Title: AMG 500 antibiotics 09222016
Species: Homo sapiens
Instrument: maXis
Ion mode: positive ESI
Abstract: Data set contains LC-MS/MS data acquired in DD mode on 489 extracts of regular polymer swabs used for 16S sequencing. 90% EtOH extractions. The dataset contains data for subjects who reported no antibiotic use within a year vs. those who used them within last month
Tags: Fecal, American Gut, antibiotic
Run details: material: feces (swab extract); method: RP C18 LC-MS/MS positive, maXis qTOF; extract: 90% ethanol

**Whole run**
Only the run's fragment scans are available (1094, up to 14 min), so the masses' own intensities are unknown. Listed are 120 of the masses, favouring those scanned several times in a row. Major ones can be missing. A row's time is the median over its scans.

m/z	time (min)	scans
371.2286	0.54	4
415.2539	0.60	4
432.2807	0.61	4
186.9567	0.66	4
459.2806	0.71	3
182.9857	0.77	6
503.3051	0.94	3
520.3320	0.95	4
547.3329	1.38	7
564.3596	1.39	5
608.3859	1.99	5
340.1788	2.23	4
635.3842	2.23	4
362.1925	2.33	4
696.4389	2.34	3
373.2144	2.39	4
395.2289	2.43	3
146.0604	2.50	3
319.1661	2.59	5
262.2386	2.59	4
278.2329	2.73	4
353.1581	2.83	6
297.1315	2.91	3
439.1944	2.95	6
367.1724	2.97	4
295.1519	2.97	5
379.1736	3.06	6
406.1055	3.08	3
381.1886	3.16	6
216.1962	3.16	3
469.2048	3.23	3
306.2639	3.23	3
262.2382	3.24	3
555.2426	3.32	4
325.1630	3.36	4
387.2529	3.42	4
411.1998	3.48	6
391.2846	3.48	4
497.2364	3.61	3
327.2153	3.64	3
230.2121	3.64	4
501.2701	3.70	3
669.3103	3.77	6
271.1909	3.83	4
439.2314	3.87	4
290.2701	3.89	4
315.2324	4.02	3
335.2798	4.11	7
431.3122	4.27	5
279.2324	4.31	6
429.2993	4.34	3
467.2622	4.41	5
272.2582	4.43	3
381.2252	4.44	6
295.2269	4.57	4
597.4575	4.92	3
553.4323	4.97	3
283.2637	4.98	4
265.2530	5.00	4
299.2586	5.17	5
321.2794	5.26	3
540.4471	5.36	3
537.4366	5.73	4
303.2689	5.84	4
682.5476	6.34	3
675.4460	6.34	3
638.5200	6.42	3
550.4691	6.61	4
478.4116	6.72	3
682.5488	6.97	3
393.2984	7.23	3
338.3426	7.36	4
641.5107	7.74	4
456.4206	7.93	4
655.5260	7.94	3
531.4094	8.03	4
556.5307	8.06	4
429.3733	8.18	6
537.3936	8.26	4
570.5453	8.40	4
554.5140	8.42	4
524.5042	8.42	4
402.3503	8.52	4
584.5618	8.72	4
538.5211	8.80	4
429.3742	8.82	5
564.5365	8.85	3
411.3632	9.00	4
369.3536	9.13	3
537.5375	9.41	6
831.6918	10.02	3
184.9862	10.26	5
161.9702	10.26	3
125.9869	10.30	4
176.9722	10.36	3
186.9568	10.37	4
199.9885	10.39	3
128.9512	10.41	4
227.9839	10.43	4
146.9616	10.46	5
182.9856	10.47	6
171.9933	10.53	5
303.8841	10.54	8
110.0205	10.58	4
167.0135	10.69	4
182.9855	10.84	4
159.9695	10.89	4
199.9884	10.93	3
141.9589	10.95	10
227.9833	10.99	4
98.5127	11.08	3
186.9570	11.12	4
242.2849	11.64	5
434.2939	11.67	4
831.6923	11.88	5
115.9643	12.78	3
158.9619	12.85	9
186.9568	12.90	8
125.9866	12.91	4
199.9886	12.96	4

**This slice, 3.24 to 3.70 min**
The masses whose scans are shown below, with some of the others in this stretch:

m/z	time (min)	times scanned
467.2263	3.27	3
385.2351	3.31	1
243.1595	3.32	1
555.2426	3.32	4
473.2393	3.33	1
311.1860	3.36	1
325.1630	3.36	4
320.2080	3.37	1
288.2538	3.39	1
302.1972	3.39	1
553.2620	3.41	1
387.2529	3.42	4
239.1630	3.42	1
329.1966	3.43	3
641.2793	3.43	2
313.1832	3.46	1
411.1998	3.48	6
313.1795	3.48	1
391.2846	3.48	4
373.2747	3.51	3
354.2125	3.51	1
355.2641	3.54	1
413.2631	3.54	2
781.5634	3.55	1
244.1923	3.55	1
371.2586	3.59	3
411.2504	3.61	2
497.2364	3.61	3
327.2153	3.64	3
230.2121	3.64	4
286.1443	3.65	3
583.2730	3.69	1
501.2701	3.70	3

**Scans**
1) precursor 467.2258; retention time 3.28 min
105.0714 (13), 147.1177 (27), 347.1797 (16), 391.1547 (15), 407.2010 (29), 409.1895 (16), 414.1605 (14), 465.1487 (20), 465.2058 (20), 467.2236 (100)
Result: Ion formula probably C22H36NaO9+. A better scan would help confirm this.

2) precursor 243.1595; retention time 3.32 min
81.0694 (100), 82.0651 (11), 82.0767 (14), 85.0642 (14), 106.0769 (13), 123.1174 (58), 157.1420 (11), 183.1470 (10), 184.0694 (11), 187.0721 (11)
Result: Composition C13H23O4+; not identified further. A better scan would help confirm this.
Annotated peaks: m/z 123.1174 C9H15+; m/z 85.0642 C5H9O+; m/z 81.0694 C6H9+

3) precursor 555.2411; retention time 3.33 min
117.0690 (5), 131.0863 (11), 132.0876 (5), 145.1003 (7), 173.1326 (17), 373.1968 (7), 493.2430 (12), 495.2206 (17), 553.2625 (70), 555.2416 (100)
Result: Mass differences fit C2H4O2 to 495.2206. By mass alone: 173.1326 C13H17+, 131.0863 C10H11+. No confident formula. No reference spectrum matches.

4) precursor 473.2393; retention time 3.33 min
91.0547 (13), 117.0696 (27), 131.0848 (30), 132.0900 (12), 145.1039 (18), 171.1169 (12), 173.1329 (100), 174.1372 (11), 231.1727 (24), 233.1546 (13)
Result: Ion formula probably C23H37O10+.
Annotated peaks: m/z 233.1546 C15H21O2+; m/z 173.1329 C13H17+; m/z 171.1169 C13H15+; m/z 117.0696 C9H9+; m/z 91.0547 C7H7+

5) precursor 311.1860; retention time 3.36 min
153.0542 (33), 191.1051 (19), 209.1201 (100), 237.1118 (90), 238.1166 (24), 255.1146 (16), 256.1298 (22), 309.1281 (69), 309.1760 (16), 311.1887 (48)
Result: Ion formula probably C17H27O5+. A better scan would help confirm this. Some main peaks are unassigned, so the spectrum may be mixed.

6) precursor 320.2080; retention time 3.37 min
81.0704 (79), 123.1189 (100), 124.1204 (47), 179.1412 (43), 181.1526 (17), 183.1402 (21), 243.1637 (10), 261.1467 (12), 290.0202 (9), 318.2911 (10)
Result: Ion formula probably C15H30NO6+. A better scan would help confirm this. Some main peaks are unassigned, so the spectrum may be mixed.

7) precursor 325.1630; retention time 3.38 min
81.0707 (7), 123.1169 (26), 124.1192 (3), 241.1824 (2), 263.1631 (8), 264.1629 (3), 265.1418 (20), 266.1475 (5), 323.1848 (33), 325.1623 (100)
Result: Ion C15H26NaO6+, likely [M+Na]+ of C15H26O6; structure open.
Annotated peaks: m/z 325.1623 C15H26NaO6+ (precursor); m/z 265.1418 C13H22NaO4+ loss of C2H4O2; m/z 263.1631 C14H24NaO3+ loss of CH2O3; m/z 123.1169 C9H15+; m/z 81.0707 C6H9+
Ranked candidates for C15H26O6 [M+Na]+: 2,2-bis(acetyloxymethyl)heptyl acetate, CCCCCC(COC(C)=O)(COC(C)=O)COC(C)=O, p=0.08; (3,6-diacetyloxy-2,4-dimethylheptyl) acetate, CC(=O)OCC(C)C(OC(C)=O)C(C)CC(C)OC(C)=O, p=0.08; none of these, p=0.84

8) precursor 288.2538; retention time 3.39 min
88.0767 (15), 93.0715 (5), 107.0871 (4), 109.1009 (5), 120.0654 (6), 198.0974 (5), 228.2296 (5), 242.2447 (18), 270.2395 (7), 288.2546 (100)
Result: Composition C16H34NO3+; not identified further.

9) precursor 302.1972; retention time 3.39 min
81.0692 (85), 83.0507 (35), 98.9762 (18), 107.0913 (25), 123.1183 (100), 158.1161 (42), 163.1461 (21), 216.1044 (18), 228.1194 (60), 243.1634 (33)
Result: Ion formula probably C15H28NO5+. Some main peaks are unassigned, so the spectrum may be mixed.

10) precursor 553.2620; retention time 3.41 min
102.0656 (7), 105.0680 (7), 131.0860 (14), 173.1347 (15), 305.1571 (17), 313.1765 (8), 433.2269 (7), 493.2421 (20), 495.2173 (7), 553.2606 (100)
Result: Ion formula probably C26H42NaO11+.
Annotated peaks: m/z 553.2606 C26H42NaO11+ (precursor); m/z 493.2421 C24H38NaO9+ loss of C2H4O2; m/z 313.1765 C18H26NaO3+; m/z 305.1571 C12H26NaO7+; m/z 131.0860 C10H11+

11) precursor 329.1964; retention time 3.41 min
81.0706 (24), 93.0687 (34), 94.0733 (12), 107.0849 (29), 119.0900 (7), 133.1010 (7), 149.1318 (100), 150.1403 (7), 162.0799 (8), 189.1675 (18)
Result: Composition C17H29O6+; not identified further. A better scan would help confirm this.

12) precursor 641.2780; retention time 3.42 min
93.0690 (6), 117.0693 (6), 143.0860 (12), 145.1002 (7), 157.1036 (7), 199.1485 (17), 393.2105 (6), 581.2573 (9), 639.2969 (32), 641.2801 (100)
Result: Mass differences fit C2H4O2 to 581.2573. By mass alone: 143.0860 C11H11+. No confident formula. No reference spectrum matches.

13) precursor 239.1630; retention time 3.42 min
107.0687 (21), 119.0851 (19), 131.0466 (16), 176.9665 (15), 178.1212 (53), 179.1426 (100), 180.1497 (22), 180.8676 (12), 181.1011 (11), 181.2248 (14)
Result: Ion formula probably C14H23O3+. A better scan would help confirm this.

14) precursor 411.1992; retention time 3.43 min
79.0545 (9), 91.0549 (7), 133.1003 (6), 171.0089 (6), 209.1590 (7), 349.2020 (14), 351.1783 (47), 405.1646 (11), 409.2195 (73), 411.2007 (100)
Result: Ion formula probably C19H32NaO8+.

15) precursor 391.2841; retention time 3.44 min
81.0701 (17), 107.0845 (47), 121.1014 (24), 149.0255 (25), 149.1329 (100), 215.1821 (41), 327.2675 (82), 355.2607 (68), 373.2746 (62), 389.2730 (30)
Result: Ion C24H39O4+, likely [M+H]+ of C24H38O4; structure open. Likely class: Steroids and steroid derivatives.
Annotated peaks: m/z 373.2746 C24H37O3+ loss of H2O; m/z 327.2675 C23H35O+ loss of CH2O2 + H2O; m/z 149.1329 C11H17+; m/z 121.1014 C9H13+; m/z 81.0701 C6H9+
Ranked candidates for C24H38O4 [M+H]+: 12-Ketolithocholic acid, CC(CCC(=O)O)C1CCC2C3CCC4CC(O)CCC4(C)C3CC(=O)C12C, p=0.20; 3beta-Hydroxy-11-oxo-5beta-cholan-24-oic Acid, CC(CCC(=O)O)C1CCC2C3CCC4CC(O)CCC4(C)C3C(=O)CC12C, p=0.06; 3a,7k-chenodeoxy-cholic-acid, CC(CCC(=O)O)C1CCC2C3C(=O)CC4CC(O)CCC4(C)C3CCC12C, p=0.06; 7beta-Hydroxy-12-oxo-5beta-cholan-24-oic Acid, CC(CCC(=O)O)C1CCC2C3C(O)CC4CCCCC4(C)C3CC(=O)C12C, p=0.03; none of these, p=0.65

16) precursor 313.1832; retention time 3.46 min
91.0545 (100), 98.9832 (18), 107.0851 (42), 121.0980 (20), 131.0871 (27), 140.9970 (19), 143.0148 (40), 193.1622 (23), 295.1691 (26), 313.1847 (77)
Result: Ion formula probably C17H29O3S+.

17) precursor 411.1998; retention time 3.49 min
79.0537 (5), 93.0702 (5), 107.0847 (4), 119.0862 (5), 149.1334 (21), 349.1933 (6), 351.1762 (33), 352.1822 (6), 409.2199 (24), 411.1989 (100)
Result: Composition C19H32NaO8+; not identified further. A better scan would help confirm this.

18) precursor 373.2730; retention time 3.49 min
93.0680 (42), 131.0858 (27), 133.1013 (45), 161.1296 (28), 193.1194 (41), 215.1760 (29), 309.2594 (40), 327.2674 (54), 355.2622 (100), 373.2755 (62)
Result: Comes out with scan 15, and the two masses fit one molecule, C24H38O4, as [M+H]+ there and [M+H-H2O]+ here. So this ion is probably C24H37O3+.

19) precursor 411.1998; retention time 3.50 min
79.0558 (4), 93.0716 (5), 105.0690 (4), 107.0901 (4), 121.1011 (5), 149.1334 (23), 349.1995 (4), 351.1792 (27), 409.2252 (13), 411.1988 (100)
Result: Ion C19H32NaO8+, likely [M+Na]+ of C19H32O8; structure open. A better scan would help confirm this.
Annotated peaks: m/z 411.1988 C19H32NaO8+ (precursor); m/z 351.1792 C17H28NaO6+ loss of C2H4O2; m/z 349.1995 C18H30NaO5+ loss of CH2O3; m/z 149.1334 C11H17+; m/z 121.1011 C9H13+

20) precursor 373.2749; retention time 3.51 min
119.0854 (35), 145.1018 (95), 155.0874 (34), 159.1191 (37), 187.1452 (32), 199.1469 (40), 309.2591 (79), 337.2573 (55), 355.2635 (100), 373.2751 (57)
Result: Comes out with scan 15, and the two masses fit one molecule, C24H38O4, as [M+H]+ there and [M+H-H2O]+ here. So this ion is probably C24H37O3+.

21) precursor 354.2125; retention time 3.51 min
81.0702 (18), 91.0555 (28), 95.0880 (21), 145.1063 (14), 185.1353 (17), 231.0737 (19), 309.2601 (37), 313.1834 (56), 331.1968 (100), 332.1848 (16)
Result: By mass alone: 91.0555 C7H7+, 81.0702 C6H9+. Often a marker: 91.0555 (benzyl or tropylium); isomers are possible. No confident formula. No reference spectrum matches.

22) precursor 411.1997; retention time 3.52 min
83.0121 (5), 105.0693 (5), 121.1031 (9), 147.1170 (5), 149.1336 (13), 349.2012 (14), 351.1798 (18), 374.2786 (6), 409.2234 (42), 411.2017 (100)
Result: Composition C19H32NaO8+; not identified further. A better scan would help confirm this.

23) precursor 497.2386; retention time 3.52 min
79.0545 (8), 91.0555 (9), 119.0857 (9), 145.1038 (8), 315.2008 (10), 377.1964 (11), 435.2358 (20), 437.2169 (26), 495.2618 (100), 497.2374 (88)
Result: Mass differences fit C2H4O2 to 437.2169. By mass alone: 119.0857 C9H11+, 91.0555 C7H7+, 79.0545 C6H7+. No confident formula. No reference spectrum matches.

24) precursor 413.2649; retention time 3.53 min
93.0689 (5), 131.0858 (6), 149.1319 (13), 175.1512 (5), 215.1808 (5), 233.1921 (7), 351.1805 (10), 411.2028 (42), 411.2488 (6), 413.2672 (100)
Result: Ion formula probably C24H38NaO4+. A better scan would help confirm this.

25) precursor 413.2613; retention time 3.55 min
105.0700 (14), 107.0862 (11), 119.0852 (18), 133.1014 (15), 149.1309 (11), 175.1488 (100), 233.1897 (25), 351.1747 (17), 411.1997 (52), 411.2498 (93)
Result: By mass alone: 133.1014 C10H13+, 119.0852 C9H11+, 107.0862 C8H11+, 105.0700 C8H9+. No confident formula. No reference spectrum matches.

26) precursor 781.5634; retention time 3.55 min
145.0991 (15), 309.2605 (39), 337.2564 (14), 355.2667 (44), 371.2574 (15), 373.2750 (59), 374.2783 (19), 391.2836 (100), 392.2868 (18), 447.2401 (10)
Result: Comes out with scan 15, and together they fit one molecule, C24H38O4, as [M+H]+ there and [2M+H]+ here. That would make the ion C48H77O8+.
Annotated peaks: m/z 447.2401 C25H35O7+; m/z 391.2836 C24H39O4+; m/z 373.2750 C24H37O3+; m/z 371.2574 C24H35O3+; m/z 309.2605 C23H33+

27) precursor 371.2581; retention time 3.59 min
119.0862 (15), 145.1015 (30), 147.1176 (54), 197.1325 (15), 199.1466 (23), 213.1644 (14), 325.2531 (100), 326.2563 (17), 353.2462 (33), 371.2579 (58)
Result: Composition C24H35O3+; not identified further. Likely class: Steroids and steroid derivatives.
Annotated peaks: m/z 371.2579 C24H35O3+ (precursor); m/z 353.2462 C24H33O2+ loss of H2O; m/z 325.2531 C23H33O+ loss of CH2O2; m/z 213.1644 C16H21+; m/z 197.1325 C15H17+; m/z 147.1176 C11H15+; m/z 145.1015 C11H13+; m/z 119.0862 C9H11+

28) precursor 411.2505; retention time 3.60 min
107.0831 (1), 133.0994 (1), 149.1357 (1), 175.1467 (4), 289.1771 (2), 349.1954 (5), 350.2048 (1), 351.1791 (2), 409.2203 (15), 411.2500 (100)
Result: Ion formula probably C24H36NaO4+. A better scan would help confirm this.

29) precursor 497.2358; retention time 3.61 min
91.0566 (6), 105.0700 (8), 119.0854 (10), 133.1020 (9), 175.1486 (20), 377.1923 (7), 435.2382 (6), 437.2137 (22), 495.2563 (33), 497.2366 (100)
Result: Ion formula probably C23H38NaO10+.
Annotated peaks: m/z 497.2366 C23H38NaO10+ (precursor); m/z 437.2137 C21H34NaO8+ loss of C2H4O2; m/z 435.2382 C22H36NaO7+ loss of CH2O3; m/z 377.1923 C19H30NaO6+; m/z 175.1486 C13H19+; m/z 133.1020 C10H13+; m/z 119.0854 C9H11+; m/z 105.0700 C8H9+

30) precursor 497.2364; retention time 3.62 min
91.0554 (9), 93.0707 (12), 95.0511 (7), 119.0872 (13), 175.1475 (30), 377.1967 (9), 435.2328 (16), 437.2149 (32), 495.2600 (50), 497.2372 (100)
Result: Ion formula probably C23H38NaO10+. Another ion of the same compound would help confirm this.

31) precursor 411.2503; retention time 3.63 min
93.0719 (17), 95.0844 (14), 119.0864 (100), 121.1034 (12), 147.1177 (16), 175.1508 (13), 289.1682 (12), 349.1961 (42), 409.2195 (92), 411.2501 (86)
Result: Ion formula probably C24H36NaO4+.

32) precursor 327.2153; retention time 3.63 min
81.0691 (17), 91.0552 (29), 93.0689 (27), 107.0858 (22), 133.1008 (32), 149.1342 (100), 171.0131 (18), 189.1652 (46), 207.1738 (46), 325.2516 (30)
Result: Ion formula probably C18H31O5+. A better scan would help confirm this.

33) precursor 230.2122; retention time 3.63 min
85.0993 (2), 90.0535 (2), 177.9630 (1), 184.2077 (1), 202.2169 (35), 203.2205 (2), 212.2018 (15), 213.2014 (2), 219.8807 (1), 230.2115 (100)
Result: Ion C13H28NO2+, likely [M+H]+ of C13H27NO2; structure open. A better scan would help confirm this.
Annotated peaks: m/z 230.2115 C13H28NO2+ (precursor); m/z 212.2018 C13H26NO+ loss of H2O; m/z 202.2169 C12H28NO+ loss of CO

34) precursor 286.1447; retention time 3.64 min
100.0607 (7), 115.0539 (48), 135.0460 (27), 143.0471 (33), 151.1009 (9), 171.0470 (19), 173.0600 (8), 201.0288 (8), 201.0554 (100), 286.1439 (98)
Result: Composition C17H20NO3+; not identified further. A better scan would help confirm this.
Annotated peaks: m/z 286.1439 C17H20NO3+ (precursor); m/z 201.0554 C12H9O3+ loss of C5H11N; m/z 173.0600 C11H9O2+; m/z 115.0539 C9H7+

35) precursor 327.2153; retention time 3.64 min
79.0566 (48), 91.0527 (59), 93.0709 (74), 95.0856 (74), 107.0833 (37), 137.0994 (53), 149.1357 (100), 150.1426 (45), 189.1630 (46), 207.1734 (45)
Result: Ion formula probably C18H31O5+. A better scan would help confirm this. Some main peaks are unassigned, so the spectrum may be mixed.

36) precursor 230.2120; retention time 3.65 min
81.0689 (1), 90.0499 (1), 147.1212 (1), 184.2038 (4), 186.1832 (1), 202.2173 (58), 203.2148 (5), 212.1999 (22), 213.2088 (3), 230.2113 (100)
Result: Ion C13H28NO2+, likely [M+H]+ of C13H27NO2; structure open. A better scan would help confirm this.
Annotated peaks: m/z 230.2113 C13H28NO2+ (precursor); m/z 202.2173 C12H28NO+ loss of CO

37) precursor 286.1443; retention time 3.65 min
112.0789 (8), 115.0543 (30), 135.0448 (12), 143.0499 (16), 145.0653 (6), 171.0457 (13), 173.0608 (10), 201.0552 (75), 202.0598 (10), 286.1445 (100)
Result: [M+H]+ of C17H19NO3. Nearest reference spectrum Piperine, O=C(C=CC=Cc1ccc2c(c1)OCO2)N1CCCCC1; the fit is partial, so an isomer is as likely.
Annotated peaks: m/z 286.1445 C17H20NO3+ (precursor); m/z 201.0552 C12H9O3+ loss of C5H11N; m/z 173.0608 C11H9O2+; m/z 171.0457 C11H7O2+; m/z 143.0499 C10H7O+; m/z 135.0448 C8H7O2+; m/z 115.0543 C9H7+

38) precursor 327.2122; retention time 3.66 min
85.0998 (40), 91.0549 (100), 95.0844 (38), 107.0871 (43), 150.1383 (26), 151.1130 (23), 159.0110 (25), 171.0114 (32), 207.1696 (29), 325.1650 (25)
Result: By mass alone: 151.1130 C10H15O+, 91.0549 C7H7+. Often a marker: 91.0549 (benzyl or tropylium); isomers are possible. No confident formula. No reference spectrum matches.

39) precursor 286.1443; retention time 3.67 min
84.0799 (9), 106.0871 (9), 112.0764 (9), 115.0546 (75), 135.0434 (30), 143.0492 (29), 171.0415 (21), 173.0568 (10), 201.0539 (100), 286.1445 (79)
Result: Composition C17H20NO3+; not identified further. Likely class: Benzodioxoles. A better scan would help confirm this.
Annotated peaks: m/z 286.1445 C17H20NO3+ (precursor); m/z 201.0539 C12H9O3+ loss of C5H11N; m/z 143.0492 C10H7O+; m/z 135.0434 C8H7O2+; m/z 115.0546 C9H7+; m/z 112.0764 C6H10NO+; m/z 106.0871 C4H12NO2+

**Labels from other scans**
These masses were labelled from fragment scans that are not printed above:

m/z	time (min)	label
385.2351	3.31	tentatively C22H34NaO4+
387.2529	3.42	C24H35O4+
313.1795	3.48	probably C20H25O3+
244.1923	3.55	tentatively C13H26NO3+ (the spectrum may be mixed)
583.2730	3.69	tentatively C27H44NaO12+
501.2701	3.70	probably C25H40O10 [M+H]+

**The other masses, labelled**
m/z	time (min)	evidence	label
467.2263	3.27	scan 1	tentatively C22H36NaO9+
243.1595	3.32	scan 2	probably C13H23O4+
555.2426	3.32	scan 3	unlabelled
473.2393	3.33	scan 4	tentatively C23H37O10+
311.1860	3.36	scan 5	tentatively C17H27O5+ (the spectrum may be mixed)
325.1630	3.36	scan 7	probably C15H26O6 [M+Na]+
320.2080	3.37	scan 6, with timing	probably [M+NH4]+ of the molecule that gives 325.1630 (C15H26O6)
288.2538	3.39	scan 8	probably C16H34NO3+
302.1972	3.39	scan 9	tentatively C15H28NO5+ (the spectrum may be mixed)
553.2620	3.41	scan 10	tentatively C26H42NaO11+
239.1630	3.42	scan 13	tentatively C14H23O3+
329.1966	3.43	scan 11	probably C17H29O6+
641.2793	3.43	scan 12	unlabelled
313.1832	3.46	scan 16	tentatively C17H29O3S+
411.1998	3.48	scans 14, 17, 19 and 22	probably C19H32O8 [M+Na]+
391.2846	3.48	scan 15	probably C24H38O4 [M+H]+
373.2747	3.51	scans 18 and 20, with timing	probably [M+H-H2O]+ of the molecule that gives 391.2846 (C24H38O4)
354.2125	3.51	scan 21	unlabelled
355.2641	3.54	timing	probably [M+H-2H2O]+ of the molecule that gives 391.2846 (C24H38O4)
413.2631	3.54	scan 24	tentatively C24H38NaO4+
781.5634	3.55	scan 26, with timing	probably [2M+H]+ of the molecule that gives 391.2846 (C24H38O4)
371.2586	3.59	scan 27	C24H35O3+
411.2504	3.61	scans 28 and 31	tentatively C24H36NaO4+
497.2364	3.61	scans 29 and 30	tentatively C23H38NaO10+
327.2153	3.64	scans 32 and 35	tentatively C18H31O5+
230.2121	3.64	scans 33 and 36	probably C13H27NO2 [M+H]+
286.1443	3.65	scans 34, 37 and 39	tentatively Piperine or an isomer, C17H19NO3 [M+H]+

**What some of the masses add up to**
- At 3.36 min, 2 masses probably come from one molecule, C15H26O6: 325.1630 [M+Na]+ and 320.2080 [M+NH4]+.
- At 3.48 min, 4 masses probably come from one molecule, C24H38O4: 391.2846 [M+H]+, 373.2747 [M+H-H2O]+, 355.2641 [M+H-2H2O]+ and 781.5634 [2M+H]+.